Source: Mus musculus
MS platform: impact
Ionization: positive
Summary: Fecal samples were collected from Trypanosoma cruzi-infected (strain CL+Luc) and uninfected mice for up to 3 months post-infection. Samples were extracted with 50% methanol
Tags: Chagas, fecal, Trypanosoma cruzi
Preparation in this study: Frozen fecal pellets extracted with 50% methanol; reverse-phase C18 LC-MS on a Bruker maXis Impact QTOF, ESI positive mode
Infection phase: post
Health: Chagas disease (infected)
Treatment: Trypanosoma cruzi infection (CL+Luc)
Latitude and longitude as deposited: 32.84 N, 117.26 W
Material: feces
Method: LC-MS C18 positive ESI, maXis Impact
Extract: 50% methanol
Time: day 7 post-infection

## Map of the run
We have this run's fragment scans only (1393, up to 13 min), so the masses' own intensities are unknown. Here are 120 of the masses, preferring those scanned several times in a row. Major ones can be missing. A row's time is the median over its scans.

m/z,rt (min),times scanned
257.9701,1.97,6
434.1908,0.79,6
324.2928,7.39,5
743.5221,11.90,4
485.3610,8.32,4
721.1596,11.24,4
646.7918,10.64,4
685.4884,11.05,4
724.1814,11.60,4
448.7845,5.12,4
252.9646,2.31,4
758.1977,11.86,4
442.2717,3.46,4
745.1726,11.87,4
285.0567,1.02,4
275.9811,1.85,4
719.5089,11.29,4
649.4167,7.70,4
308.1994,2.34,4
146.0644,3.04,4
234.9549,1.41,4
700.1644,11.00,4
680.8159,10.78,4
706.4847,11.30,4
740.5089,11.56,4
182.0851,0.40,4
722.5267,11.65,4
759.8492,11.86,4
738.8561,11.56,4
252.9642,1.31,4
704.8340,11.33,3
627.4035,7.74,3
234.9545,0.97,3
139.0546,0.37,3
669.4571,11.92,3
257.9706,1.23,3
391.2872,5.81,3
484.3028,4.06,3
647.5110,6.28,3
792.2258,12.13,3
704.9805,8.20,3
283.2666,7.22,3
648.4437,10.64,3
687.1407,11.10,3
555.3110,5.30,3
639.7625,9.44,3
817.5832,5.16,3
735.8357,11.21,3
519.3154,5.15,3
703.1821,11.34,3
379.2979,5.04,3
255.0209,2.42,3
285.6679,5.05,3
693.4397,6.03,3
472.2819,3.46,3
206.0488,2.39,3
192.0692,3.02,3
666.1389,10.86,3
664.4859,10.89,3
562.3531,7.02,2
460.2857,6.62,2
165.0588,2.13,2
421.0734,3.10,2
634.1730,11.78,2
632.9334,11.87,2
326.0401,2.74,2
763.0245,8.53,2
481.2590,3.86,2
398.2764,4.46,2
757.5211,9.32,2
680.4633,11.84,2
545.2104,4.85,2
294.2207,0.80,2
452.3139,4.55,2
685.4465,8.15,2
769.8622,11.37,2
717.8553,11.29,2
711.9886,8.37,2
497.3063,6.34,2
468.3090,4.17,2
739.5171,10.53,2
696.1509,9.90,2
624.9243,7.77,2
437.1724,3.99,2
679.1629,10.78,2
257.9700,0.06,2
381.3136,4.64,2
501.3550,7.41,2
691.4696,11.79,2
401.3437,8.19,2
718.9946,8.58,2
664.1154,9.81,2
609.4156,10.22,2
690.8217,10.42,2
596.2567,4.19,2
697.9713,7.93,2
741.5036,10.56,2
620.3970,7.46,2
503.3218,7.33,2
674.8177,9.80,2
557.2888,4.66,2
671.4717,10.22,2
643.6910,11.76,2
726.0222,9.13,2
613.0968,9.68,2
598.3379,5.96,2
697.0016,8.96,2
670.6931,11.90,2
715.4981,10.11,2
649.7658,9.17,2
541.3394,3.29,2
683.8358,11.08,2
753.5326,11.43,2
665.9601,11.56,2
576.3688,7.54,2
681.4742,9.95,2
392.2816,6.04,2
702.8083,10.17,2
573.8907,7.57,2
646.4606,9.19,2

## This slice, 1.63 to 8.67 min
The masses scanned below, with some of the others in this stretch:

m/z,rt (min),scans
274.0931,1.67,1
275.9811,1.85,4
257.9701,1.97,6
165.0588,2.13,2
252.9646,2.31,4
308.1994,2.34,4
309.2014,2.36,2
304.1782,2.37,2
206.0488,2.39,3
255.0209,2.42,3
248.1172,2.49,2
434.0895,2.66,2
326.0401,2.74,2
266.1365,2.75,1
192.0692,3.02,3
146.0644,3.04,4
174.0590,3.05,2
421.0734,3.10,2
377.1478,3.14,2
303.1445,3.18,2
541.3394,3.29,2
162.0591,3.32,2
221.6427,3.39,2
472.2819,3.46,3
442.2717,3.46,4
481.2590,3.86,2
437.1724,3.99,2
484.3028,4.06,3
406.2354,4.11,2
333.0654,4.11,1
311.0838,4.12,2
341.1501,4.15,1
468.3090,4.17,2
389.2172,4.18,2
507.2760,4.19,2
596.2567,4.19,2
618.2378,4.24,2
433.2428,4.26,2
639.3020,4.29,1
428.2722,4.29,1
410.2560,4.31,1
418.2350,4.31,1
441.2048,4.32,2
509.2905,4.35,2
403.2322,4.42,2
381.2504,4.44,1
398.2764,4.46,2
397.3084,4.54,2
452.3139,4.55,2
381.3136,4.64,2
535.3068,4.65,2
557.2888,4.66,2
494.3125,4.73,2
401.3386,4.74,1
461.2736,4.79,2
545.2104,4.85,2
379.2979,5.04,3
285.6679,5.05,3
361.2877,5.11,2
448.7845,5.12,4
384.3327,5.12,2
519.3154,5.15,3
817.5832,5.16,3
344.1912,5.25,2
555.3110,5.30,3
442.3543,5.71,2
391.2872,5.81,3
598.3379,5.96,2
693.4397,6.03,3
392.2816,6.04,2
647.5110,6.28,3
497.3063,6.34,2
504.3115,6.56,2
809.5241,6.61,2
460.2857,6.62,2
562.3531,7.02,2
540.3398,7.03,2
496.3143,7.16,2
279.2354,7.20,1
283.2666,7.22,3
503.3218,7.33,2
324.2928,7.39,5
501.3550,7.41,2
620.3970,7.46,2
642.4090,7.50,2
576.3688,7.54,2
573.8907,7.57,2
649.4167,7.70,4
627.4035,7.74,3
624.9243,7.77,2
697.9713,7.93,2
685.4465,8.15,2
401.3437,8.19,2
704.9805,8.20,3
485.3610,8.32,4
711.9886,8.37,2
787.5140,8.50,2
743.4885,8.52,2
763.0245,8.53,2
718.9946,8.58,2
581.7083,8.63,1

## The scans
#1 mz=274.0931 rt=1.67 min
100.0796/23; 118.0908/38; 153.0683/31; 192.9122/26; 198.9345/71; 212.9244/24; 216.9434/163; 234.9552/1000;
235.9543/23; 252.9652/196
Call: Reads as inorganic or metal-containing ion.

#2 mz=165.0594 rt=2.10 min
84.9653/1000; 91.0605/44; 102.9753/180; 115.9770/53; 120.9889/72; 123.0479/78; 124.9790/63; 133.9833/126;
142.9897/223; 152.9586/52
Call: Reads as inorganic or metal-containing ion. A better scan would help confirm this.

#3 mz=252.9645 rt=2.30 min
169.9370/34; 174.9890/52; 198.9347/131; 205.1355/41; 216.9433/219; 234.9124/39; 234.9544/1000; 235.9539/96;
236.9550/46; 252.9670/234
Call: Reads as inorganic or metal-containing ion.

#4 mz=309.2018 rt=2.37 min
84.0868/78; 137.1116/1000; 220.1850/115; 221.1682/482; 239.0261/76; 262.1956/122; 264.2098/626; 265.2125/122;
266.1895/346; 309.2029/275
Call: Tentative composition C16H26N3O3+. The selected precursor is its M+1 isotope peak.

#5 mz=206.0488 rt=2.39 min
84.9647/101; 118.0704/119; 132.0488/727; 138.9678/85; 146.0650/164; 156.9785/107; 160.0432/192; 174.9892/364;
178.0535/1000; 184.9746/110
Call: Precursor loses CO to 178.0535, CH2O2 to 160.0432, C2H2O3 to 132.0488.

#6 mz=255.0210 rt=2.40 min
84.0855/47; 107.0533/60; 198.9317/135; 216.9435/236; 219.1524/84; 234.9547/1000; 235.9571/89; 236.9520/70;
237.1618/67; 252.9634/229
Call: Reads as inorganic or metal-containing ion.

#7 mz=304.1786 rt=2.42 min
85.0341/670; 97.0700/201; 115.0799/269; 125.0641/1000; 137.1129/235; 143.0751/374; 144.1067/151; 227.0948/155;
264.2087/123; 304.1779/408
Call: Ion formula C14H26NO6+; adduct and structure open. Much of the strong signal is not assigned to this ion.

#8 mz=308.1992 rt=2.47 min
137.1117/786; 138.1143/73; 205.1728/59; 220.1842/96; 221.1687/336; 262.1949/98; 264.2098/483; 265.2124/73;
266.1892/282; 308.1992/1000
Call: Tentative composition C16H26N3O3+. A better scan would help confirm this.

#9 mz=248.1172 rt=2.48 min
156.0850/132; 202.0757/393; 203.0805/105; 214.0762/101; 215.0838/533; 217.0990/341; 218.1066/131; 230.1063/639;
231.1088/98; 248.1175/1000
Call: Precursor loses H2O to 230.1063, CH2O to 218.1066, C2H6O to 202.0757.

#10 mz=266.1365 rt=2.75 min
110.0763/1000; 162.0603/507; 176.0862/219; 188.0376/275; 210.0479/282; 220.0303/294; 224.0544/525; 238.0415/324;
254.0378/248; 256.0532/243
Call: Unassigned.

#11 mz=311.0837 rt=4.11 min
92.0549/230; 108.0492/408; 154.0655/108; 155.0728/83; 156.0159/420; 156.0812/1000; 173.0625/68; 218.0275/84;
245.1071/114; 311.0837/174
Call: [M+H]+ of C12H14N4O4S, probably Sulfadimethoxine, COc1cc(NS(=O)(=O)c2ccc(N)cc2)nc(OC)n1.
Assigned peaks: 92.0549 C3H10NS+; 108.0492 C3H10NOS+; 156.0812 C11H10N+; 218.0275 C11H8NO2S+; 245.1071 C12H13N4O2+; 311.0837 C12H15N4O4S+ precursor
Candidates for C12H14N4O4S [M+H]+, with the chance of each: Sulfadimethoxine, COc1cc(NS(=O)(=O)c2ccc(N)cc2)nc(OC)n1: 0.79; sulphamoprine, COc1cc(OC)nc(NS(=O)(=O)c2ccc(N)cc2)n1: 0.09; Sulfadoxine, COc1ncnc(NS(=O)(=O)c2ccc(N)cc2)c1OC: 0.05; not listed: 0.07

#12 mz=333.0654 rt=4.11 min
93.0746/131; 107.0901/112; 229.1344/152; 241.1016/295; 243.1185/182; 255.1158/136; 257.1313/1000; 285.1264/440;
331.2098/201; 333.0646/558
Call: Comes out with scan 11, and together they fit one molecule, C12H14N4O4S, as [M+H]+ there and [M+Na]+ here. That would make the ion C12H14N4NaO4S+.

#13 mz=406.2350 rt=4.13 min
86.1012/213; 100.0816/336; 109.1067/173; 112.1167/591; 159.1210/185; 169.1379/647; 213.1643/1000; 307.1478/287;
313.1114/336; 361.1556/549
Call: Tentative composition C21H32N3O5+. A better scan would help confirm this. Much of the strong signal is not assigned to this ion.

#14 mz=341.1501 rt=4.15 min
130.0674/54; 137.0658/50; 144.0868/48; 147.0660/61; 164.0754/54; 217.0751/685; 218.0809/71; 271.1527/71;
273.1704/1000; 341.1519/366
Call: Tentative composition C17H22N2NaO4+. Another ion of the same compound would help confirm this.

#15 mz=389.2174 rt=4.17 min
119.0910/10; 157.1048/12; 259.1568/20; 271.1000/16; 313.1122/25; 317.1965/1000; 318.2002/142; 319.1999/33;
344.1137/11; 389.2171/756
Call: Tentative composition C17H34NaO8+.
Candidates for C17H34O8 [M+Na]+, with the chance of each: CCCCOCCOCCOCCOCCOCCOCCC(=O)O: 0.37; not listed: 0.63

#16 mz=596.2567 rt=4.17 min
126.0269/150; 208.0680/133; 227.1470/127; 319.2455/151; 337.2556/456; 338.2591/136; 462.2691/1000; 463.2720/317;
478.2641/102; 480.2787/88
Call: [M+H]+ of C26H45NO10S2; a weak lead is 3-Sulfocholyltaurine, CC(CCC(=O)NCCS(=O)(=O)O)C1CCC2C3C(O)CC4CC(OS(=O)(=O)O)CCC4(C)C3CC(O)C12C or something close to it.
Assigned peaks: 227.1470 C13H23OS+
Candidates for C26H45NO10S2 [M+H]+, with the chance of each: 3-Sulfocholyltaurine, CC(CCC(=O)NCCS(=O)(=O)O)C1CCC2C3C(O)CC4CC(OS(=O)(=O)O)CCC4(C)C3CC(O)C12C: 0.40; CC(CCC(=O)NCCS(=O)(=O)O)C1CCC2C3C(OS(=O)(=O)O)CC4CC(O)CCC4(C)C3CC(O)C12C: 0.13; CC(CCC(=O)NCCS(=O)(=O)O)C1CCC2C3C(OS(=O)(=O)O)C(O)C4CC(O)CCC4(C)C3CCC12C: 0.06; not listed: 0.41

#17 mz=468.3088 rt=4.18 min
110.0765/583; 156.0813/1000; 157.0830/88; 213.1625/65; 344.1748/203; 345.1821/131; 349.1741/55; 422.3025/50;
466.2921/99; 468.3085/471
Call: Tentative composition C24H42N3O6+. A better scan would help confirm this.
Assigned peaks: 156.0813 C11H10N+; 213.1625 C11H21N2O2+; 422.3025 C23H40N3O4+; 468.3085 C24H42N3O6+ precursor

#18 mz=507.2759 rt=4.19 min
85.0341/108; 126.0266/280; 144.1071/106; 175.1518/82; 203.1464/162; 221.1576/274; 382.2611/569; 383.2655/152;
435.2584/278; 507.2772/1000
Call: Tentative composition C23H43N2O8S+.
Assigned peaks: 203.1464 C11H23OS+; 221.1576 C11H25O2S+; 435.2584 C20H39N2O6S+; 507.2772 C23H43N2O8S+ precursor

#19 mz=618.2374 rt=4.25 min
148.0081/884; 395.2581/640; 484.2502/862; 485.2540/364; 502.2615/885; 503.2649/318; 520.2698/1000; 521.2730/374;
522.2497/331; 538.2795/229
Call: Elutes with scan 16, and together they fit one molecule, C26H45NO10S2, as [M+H]+ there and [M+Na]+ here. That would make the ion C26H45NNaO10S2+.
Assigned peaks: 148.0081 C4H6NO3S+

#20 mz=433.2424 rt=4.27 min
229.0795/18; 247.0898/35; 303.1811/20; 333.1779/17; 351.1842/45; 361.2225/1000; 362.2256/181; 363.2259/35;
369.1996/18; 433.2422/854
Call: Ion C19H38NaO9+, likely [M+Na]+ of C19H38O9; structure open.
Candidates for C19H38O9 [M+Na]+, with the chance of each: CCCCOCCOCCOCCOCCOCCOCCOCCC(=O)O: 0.23; not listed: 0.77

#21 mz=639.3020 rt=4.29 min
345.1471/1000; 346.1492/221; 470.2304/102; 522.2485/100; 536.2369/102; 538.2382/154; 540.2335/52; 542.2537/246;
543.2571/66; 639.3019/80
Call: Tentative composition C33H43N4O9+. A better scan would help confirm this.
Assigned peaks: 345.1471 C18H21N2O5+; 470.2304 C25H32N3O6+; 538.2382 C32H32N3O5+; 540.2335 C28H34N3O8+; 542.2537 C28H36N3O8+; 639.3019 C33H43N4O9+ precursor

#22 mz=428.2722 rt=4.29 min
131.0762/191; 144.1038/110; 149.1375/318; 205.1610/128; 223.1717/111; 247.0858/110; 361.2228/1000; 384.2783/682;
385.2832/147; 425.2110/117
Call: Fragments with one fitting formula: 144.1038 C7H14NO2+.

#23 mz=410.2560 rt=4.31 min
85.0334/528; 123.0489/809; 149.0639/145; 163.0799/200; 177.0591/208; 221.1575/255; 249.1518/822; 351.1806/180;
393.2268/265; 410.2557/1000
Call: Tentative composition C22H36NO6+.

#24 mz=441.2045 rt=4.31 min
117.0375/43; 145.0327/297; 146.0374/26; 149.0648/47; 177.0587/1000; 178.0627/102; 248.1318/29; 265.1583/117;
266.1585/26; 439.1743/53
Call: [M+H]+ of C24H28N2O6, probably Diferuloyl putrescine, COc1cc(C=CC(=O)NCCCCNC(=O)C=Cc2ccc(O)c(OC)c2)ccc1O. Class: Cinnamic acids and derivatives. A better scan would help confirm this.
Candidates for C24H28N2O6 [M+H]+, with the chance of each: Diferuloyl putrescine, COc1cc(C=CC(=O)NCCCCNC(=O)C=Cc2ccc(O)c(OC)c2)ccc1O: 0.78; not listed: 0.22

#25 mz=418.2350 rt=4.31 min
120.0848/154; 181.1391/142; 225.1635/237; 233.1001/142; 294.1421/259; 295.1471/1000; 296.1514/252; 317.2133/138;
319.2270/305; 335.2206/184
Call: Not annotated.

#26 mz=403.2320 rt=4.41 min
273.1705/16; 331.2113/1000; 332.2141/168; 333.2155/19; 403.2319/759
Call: Ion C18H36NaO8+, likely [M+Na]+ of C18H36O8; structure open.

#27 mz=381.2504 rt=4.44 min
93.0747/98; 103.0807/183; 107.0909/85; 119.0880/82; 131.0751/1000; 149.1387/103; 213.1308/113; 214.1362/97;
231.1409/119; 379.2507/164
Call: Comes out with scan 26, and together they fit one molecule, C18H36O8, as [M+Na]+ there and [M+H]+ here. The ion is then C18H37O8+.

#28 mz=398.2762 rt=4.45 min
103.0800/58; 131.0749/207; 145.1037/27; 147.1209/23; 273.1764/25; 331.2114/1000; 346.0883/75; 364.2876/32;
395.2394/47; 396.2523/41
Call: Appears at about the same time as scan 26, and together they fit one molecule, C18H36O8, as [M+Na]+ there and [M+NH4]+ here. The ion is then C18H40NO8+.
Assigned peaks: 331.2114 C17H31O6+

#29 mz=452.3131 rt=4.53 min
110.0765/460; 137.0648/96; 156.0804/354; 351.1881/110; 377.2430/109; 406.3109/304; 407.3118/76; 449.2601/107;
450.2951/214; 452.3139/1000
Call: Tentative composition C24H42N3O5+.

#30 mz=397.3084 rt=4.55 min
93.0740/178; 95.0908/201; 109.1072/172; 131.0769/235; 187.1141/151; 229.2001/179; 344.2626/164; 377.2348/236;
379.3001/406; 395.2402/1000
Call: Tentative composition C27H41O2+. This spectrum alone may not be enough to confirm it. Much of the strong signal is not assigned to this ion.

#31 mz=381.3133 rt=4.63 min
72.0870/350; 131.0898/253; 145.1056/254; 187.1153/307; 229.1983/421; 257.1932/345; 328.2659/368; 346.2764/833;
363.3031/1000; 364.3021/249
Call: Tentative composition C22H41N2O3+. A better scan would help confirm this. Much of the strong signal is not assigned to this ion.

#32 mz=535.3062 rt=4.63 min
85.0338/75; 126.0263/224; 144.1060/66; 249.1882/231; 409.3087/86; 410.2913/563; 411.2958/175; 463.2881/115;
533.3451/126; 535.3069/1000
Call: Tentative composition C25H47N2O8S+.
Assigned peaks: 410.2913 C23H40NO5+; 463.2881 C22H43N2O6S+; 535.3069 C25H47N2O8S+ precursor
Candidates for C25H46N2O8S [M+H]+, with the chance of each: C[N+](C)(C)CC(CC(=O)[O-])OC(=O)CCCCCCCC=CCCCCCC(=O)NCCS(=O)(=O)O (in silico): 0.22; not listed: 0.78

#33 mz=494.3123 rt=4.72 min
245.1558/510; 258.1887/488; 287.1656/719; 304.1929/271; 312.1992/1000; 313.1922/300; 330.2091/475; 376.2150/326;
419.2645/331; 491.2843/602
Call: Tentative composition C27H44NO7+. This spectrum alone may not be enough to confirm it.

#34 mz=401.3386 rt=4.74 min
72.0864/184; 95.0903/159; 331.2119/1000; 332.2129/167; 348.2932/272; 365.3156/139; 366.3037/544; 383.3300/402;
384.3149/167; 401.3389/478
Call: Ion C22H45N2O4+, likely [M+H]+ of C22H44N2O4; structure open.
Assigned peaks: 348.2932 C22H38NO2+; 365.3156 C22H41N2O2+; 366.3037 C22H40NO3+; 383.3300 C22H43N2O3+; 384.3149 C22H42NO4+; 401.3389 C22H45N2O4+ precursor

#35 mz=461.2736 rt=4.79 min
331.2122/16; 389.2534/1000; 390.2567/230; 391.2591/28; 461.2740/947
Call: Ion C21H42NaO9+, likely [M+Na]+ of C21H42O9; structure open.
Candidates for C21H42O9 [M+Na]+, with the chance of each: CC(O)COC(C)COC(C)COC(C)COC(C)COC(C)COCCC(=O)O: 0.24; CC(O)COC(C)COC(C)COC(C)COC(C)COC(C)COC(C)C(=O)O (in silico): 0.11; not listed: 0.65

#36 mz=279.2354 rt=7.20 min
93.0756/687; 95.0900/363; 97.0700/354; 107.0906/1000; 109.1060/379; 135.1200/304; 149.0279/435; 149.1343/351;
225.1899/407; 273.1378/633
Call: Fragments with one fitting formula: 149.1343 C11H17+.

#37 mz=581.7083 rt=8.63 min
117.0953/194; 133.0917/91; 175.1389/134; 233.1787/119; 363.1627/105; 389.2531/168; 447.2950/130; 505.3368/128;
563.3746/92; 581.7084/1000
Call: Unknown.

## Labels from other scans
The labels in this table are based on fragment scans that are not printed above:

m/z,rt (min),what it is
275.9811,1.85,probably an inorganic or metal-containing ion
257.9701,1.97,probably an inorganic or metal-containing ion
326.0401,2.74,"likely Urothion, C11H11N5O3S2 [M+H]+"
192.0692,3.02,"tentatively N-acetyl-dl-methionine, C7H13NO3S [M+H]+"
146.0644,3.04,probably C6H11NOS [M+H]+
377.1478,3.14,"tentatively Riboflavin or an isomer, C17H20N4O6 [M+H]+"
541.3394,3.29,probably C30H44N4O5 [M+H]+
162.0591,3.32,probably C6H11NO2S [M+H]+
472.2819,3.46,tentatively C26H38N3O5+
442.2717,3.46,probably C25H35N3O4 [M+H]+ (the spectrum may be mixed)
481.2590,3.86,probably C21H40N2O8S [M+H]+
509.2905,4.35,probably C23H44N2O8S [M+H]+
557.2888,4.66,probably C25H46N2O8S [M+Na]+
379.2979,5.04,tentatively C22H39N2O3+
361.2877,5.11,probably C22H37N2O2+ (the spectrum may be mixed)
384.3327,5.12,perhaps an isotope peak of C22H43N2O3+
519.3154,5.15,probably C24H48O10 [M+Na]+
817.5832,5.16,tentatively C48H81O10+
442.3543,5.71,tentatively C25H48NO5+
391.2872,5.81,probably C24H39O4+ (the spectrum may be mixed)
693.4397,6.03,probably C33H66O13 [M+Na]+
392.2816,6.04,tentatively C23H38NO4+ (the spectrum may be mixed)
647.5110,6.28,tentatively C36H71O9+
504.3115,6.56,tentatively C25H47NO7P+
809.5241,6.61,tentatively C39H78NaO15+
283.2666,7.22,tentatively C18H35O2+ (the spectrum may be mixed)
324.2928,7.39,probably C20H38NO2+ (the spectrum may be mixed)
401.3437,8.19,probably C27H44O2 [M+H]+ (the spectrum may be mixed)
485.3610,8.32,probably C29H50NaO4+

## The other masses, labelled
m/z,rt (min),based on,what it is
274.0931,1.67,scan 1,probably an inorganic or metal-containing ion
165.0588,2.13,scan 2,probably an inorganic or metal-containing ion
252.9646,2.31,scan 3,probably an inorganic or metal-containing ion
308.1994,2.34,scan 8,tentatively C16H26N3O3+
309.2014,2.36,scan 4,perhaps an isotope peak of C16H26N3O3+
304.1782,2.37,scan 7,probably C14H26NO6+ (the spectrum may be mixed)
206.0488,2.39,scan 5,unknown
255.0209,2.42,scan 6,probably an inorganic or metal-containing ion
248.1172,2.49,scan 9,unknown
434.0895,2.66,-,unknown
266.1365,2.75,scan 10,unknown
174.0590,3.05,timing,probably [M+H-H2O]+ of the molecule that gives 192.0692 (tentatively N-acetyl-dl-methionine)
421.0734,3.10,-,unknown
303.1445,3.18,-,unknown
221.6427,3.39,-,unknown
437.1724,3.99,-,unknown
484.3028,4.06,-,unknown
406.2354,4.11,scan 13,tentatively C21H32N3O5+ (the spectrum may be mixed)
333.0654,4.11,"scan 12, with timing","probably [M+Na]+ of the molecule that gives 311.0838 (likely Sulfadimethoxine), often an added standard"
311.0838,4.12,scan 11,"likely Sulfadimethoxine, C12H14N4O4S [M+H]+, often an added standard"
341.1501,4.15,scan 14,tentatively C17H22N2NaO4+
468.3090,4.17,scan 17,tentatively C24H42N3O6+
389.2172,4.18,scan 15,"tentatively C17H34NaO8+, in a PEG-type series, so probably a contaminant"
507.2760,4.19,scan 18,tentatively C23H43N2O8S+
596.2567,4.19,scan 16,"tentatively 3-Sulfocholyltaurine or an isomer, C26H45NO10S2 [M+H]+"
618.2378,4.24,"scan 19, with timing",probably [M+Na]+ of the molecule that gives 596.2567 (tentatively 3-Sulfocholyltaurine or an isomer)
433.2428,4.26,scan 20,"probably C19H38O9 [M+Na]+, in a PEG-type series, so probably a contaminant"
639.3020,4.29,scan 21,tentatively C33H43N4O9+
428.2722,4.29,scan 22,unknown
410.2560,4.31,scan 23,tentatively C22H36NO6+
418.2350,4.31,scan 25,unknown
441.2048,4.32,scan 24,"likely Diferuloyl putrescine, C24H28N2O6 [M+H]+"
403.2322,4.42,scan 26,probably C18H36O8 [M+Na]+
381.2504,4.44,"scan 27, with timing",probably [M+H]+ of the molecule that gives 403.2322 (C18H36O8)
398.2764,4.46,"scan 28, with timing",probably [M+NH4]+ of the molecule that gives 403.2322 (C18H36O8)
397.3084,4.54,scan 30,tentatively C27H41O2+ (the spectrum may be mixed)
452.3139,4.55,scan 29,tentatively C24H42N3O5+
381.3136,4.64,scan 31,tentatively C22H41N2O3+ (the spectrum may be mixed)
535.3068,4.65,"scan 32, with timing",probably [M+H]+ of the molecule that gives 557.2888 (C25H46N2O8S)
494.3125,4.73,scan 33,tentatively C27H44NO7+
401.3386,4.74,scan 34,probably C22H44N2O4 [M+H]+
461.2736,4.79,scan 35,probably C21H42O9 [M+Na]+
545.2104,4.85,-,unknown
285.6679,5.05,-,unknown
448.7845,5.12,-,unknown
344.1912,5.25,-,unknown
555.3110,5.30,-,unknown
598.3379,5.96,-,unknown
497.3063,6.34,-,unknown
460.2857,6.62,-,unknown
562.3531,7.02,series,"probably a PEG-type polymer or detergent, one of a series with steps of C2H4O"
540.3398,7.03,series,"probably a PEG-type polymer or detergent, one of a series with steps of C2H4O"
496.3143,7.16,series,"probably a PEG-type polymer or detergent, one of a series with steps of C2H4O"
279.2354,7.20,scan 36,unknown
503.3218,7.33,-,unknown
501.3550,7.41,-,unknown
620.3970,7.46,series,"probably a PEG-type polymer or detergent, one of a series with steps of C2H4O"
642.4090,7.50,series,"probably a PEG-type polymer or detergent, one of a series with steps of C2H4O"
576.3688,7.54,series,"probably a PEG-type polymer or detergent, one of a series with steps of C2H4O"
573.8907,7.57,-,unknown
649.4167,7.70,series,"probably a PEG-type polymer or detergent, one of a series with steps of C2H4O"
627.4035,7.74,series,"probably a PEG-type polymer or detergent, one of a series with steps of C2H4O"
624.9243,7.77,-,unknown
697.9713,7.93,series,"probably a PEG-type polymer or detergent, one of a series with steps of C2H4O"
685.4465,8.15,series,"probably a PEG-type polymer or detergent, one of a series with steps of C2H4O"
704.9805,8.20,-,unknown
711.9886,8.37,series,"probably a PEG-type polymer or detergent, one of a series with steps of C2H4O"
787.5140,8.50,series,"probably a PEG-type polymer or detergent, one of a series with steps of C2H4O"
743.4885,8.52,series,"probably a PEG-type polymer or detergent, one of a series with steps of C2H4O"
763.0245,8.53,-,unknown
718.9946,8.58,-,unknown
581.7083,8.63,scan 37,unknown

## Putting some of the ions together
- At 3.02 min, 2 masses probably come from one molecule, tentatively N-acetyl-dl-methionine (C7H13NO3S): 192.0692 [M+H]+ and 174.0590 [M+H-H2O]+.
- At 4.12 min, 2 masses probably come from one molecule, likely Sulfadimethoxine (C12H14N4O4S), often an added standard: 311.0838 [M+H]+ and 333.0654 [M+Na]+.
- At 4.19 min, 2 masses probably come from one molecule, tentatively 3-Sulfocholyltaurine or an isomer (C26H45NO10S2): 596.2567 [M+H]+ and 618.2378 [M+Na]+.
- At 4.42 min, 3 masses probably come from one molecule, C18H36O8: 403.2322 [M+Na]+, 381.2504 [M+H]+ and 398.2764 [M+NH4]+.
- At 4.66 min, 2 masses probably come from one molecule, C25H46N2O8S: 557.2888 [M+Na]+ and 535.3068 [M+H]+.